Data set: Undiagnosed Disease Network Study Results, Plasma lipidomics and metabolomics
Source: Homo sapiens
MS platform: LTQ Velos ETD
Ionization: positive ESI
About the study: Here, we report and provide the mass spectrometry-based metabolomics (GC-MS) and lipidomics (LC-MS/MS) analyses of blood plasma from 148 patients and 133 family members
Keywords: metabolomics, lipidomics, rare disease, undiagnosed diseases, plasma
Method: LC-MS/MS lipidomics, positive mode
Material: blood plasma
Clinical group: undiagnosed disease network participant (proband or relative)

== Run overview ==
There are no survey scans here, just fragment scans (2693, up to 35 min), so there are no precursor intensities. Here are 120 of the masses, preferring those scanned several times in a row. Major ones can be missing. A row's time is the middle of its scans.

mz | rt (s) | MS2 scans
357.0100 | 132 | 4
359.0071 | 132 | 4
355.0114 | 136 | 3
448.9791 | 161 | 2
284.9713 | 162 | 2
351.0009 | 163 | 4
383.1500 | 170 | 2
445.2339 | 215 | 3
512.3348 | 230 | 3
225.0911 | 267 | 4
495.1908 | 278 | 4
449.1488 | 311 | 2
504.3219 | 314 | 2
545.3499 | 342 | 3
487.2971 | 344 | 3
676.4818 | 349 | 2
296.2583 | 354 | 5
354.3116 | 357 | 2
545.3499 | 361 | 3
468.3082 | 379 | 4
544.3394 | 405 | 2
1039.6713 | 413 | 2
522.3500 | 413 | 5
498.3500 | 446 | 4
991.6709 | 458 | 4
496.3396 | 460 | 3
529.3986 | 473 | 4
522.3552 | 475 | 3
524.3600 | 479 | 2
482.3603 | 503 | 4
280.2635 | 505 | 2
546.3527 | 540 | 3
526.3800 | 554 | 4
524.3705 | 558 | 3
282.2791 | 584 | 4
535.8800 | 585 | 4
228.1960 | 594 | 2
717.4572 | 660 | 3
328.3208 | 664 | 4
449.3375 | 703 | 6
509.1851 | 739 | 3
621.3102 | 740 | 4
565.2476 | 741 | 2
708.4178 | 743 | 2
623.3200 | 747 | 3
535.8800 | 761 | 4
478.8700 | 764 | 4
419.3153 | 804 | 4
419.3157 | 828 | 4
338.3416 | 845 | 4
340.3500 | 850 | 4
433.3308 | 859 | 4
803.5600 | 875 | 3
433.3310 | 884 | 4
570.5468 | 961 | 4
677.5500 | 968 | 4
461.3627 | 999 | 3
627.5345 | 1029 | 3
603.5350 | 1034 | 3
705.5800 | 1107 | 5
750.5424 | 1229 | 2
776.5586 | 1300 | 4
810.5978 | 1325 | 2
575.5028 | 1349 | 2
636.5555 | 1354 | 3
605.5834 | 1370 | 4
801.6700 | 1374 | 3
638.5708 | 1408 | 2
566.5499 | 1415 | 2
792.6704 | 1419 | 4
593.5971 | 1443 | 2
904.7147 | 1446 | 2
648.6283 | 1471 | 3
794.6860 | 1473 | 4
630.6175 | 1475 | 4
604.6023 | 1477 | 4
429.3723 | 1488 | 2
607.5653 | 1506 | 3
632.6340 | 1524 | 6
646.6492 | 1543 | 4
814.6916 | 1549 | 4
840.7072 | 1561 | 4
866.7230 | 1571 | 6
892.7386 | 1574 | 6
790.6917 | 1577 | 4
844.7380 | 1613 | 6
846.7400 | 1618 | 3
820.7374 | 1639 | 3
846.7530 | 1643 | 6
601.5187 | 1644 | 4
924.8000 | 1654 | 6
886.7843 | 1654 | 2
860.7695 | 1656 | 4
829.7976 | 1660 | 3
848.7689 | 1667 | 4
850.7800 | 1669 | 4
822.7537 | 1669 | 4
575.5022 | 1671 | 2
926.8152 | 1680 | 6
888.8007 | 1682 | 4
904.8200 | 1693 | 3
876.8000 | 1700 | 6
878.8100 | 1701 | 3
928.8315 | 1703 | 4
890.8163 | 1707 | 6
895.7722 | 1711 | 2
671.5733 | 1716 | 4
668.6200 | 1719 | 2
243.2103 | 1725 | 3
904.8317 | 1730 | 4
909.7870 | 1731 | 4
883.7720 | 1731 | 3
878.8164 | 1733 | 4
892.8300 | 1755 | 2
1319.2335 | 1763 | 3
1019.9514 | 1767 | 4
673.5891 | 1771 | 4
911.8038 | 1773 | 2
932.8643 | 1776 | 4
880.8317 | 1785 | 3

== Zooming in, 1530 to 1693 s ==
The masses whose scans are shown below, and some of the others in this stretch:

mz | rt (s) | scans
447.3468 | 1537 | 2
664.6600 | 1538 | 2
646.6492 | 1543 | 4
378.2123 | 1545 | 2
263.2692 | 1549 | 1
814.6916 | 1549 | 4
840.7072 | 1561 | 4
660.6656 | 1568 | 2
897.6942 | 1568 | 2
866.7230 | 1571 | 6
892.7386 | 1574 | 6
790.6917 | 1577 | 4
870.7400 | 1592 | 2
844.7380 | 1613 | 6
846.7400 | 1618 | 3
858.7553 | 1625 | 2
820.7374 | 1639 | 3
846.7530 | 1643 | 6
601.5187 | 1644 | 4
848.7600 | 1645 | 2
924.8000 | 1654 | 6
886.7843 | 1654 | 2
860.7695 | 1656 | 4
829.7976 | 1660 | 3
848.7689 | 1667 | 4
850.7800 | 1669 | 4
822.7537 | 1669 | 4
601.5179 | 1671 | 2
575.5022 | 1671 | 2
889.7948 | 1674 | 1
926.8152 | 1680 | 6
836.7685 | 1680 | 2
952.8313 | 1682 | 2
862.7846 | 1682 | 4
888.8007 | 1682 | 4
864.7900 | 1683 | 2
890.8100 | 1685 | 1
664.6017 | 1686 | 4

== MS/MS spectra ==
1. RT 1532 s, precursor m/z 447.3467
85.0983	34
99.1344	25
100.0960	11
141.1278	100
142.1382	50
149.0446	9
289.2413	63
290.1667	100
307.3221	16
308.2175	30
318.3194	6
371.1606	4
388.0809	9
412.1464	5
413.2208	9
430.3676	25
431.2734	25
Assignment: Tentative composition C28H47O4+. Much of the strong signal is not assigned to this ion.

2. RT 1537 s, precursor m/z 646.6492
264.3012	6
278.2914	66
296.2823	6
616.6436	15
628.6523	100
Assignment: The ion is C43H84NO2+. A better scan would help confirm this. Much of the strong signal is not assigned to this ion.

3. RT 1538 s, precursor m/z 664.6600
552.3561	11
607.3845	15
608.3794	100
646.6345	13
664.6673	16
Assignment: Tentative composition C43H86NO3+. A better scan would help confirm this. Much of the strong signal is not assigned to this ion.

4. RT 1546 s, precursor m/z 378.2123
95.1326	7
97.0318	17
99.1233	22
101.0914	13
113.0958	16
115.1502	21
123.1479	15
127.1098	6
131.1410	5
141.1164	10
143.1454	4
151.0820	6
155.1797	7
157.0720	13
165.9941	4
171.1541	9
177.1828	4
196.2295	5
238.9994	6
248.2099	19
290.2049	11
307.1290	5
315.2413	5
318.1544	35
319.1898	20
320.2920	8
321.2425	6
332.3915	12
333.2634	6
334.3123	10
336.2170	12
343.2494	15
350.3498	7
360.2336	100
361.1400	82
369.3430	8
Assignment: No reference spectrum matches. Formula: undetermined. By mass alone: 155.1797 C11H23+, 113.0958 C7H13O+.

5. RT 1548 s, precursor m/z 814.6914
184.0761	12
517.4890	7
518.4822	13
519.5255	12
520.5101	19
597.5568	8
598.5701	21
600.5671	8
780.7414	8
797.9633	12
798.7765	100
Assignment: Tentative composition C51H92NO6+. Much of the strong signal is not assigned to this ion.

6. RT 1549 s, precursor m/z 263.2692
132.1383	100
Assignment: Tentative composition C14H35N2O2+.
Peak formulas, by exact mass:
m/z 132.1383 C7H18NO+

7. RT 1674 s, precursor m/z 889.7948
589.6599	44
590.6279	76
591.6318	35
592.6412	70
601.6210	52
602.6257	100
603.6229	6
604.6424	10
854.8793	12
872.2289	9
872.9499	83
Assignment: Tentative composition C55H105N2O6+. Another ion of the same compound would help confirm this.

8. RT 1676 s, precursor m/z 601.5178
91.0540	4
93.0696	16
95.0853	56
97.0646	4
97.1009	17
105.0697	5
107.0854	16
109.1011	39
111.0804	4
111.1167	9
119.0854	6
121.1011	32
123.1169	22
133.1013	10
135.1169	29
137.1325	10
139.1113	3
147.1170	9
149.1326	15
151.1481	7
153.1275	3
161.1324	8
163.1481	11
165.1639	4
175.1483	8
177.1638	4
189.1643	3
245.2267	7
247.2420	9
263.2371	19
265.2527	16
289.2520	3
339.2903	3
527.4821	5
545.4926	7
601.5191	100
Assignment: Tentative composition C39H69O4+.
Peak formulas, by exact mass:
m/z 91.0540 C7H7+
m/z 93.0696 C7H9+
m/z 95.0853 C7H11+
m/z 97.0646 C6H9O+
m/z 97.1009 C7H13+
m/z 105.0697 C8H9+
m/z 107.0854 C8H11+
m/z 109.1011 C8H13+
m/z 111.0804 C7H11O+
m/z 111.1167 C8H15+
m/z 119.0854 C9H11+
m/z 121.1011 C9H13+
m/z 123.1169 C9H15+
m/z 133.1013 C10H13+
m/z 135.1169 C10H15+
m/z 137.1325 C10H17+
m/z 139.1113 C9H15O+
m/z 147.1170 C11H15+
m/z 149.1326 C11H17+
m/z 151.1481 C11H19+
m/z 153.1275 C10H17O+
m/z 161.1324 C12H17+
m/z 163.1481 C12H19+
m/z 165.1639 C12H21+
m/z 175.1483 C13H19+
m/z 177.1638 C13H21+
m/z 189.1643 C14H21+
m/z 245.2267 C18H29+
m/z 247.2420 C18H31+
m/z 263.2371 C18H31O+
m/z 265.2527 C18H33O+
m/z 289.2520 C20H33O+
m/z 339.2903 C21H39O3+
m/z 527.4821 C36H63O2+ (C3H6O2 lost)
m/z 545.4926 C36H65O3+ (C3H4O lost)
m/z 601.5191 C39H69O4+ precursor

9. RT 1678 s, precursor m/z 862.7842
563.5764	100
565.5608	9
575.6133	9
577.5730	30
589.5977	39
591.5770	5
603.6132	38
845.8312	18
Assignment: Tentative composition C54H104NO6+.

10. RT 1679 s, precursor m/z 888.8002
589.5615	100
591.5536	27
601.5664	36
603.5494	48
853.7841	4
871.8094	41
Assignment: The ion is C56H106NO6+. A better scan would help confirm this.

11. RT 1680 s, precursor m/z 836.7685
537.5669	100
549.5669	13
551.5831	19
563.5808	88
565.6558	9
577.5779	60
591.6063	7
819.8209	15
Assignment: The ion is C52H102NO6+. A better scan would help confirm this.

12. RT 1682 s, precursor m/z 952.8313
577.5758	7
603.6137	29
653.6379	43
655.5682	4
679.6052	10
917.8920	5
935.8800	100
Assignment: Tentative composition C61H110NO6+. A better scan would help confirm this. Much of the strong signal is not assigned to this ion.

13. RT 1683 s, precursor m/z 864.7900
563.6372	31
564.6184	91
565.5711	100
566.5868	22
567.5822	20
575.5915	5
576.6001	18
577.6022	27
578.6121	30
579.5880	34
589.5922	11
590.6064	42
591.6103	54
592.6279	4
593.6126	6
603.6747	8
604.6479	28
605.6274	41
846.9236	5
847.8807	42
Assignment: Tentative composition C54H104NO6+. The selected precursor is its M+2 isotope peak.

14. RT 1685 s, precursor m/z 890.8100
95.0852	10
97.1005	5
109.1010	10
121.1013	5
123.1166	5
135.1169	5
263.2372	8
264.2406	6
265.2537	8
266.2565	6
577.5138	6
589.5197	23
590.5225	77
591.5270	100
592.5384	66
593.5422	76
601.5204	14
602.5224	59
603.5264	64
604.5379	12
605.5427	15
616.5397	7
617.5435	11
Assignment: Tentative composition C56H106NO6+. The selected precursor is its M+2 isotope peak.

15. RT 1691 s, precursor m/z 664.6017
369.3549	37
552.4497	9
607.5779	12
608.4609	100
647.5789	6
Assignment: Tentative composition C45H78NO2+. Much of the strong signal is not assigned to this ion.

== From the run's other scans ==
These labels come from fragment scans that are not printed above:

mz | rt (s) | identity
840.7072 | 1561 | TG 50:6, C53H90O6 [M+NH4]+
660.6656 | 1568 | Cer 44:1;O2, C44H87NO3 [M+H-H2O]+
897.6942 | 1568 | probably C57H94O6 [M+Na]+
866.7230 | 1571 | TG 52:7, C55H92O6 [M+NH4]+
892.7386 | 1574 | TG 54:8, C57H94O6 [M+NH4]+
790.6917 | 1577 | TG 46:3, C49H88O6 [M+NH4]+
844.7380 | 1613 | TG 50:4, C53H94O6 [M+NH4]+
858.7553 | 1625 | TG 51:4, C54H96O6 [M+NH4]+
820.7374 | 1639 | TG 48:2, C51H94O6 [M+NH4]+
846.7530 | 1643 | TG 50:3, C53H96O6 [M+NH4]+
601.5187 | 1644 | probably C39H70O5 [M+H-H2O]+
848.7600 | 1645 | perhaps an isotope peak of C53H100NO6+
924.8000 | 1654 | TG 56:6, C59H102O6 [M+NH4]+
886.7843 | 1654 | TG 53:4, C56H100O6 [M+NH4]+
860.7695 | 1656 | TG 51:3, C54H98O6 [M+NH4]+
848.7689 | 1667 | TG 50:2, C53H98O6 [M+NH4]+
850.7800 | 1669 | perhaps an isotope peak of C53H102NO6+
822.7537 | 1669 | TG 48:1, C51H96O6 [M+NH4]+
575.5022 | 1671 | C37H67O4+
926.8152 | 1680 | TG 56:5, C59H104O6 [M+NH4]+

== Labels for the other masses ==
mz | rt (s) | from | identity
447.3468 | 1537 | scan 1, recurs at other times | tentatively C28H47O4+ (the spectrum may be mixed) (perhaps background, or a peak's tail)
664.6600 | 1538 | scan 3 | tentatively C43H86NO3+ (the spectrum may be mixed)
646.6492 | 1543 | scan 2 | probably C43H84NO2+ (the spectrum may be mixed)
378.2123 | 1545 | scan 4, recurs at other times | not assigned (perhaps background, or a peak's tail)
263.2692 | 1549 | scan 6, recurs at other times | tentatively C14H35N2O2+ (perhaps background, or a peak's tail)
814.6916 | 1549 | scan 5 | tentatively C51H92NO6+ (the spectrum may be mixed)
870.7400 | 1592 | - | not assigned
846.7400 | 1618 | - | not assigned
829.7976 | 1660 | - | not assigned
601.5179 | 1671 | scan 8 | tentatively C39H69O4+
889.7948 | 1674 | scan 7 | tentatively C55H105N2O6+
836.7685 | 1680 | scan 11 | probably C52H102NO6+
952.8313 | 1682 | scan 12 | tentatively C61H110NO6+ (the spectrum may be mixed)
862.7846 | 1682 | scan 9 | tentatively C54H104NO6+
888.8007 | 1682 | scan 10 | probably C56H106NO6+
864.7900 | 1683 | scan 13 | perhaps an isotope peak of C54H104NO6+
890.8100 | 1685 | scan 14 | perhaps an isotope peak of C56H106NO6+
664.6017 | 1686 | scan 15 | tentatively C45H78NO2+ (the spectrum may be mixed)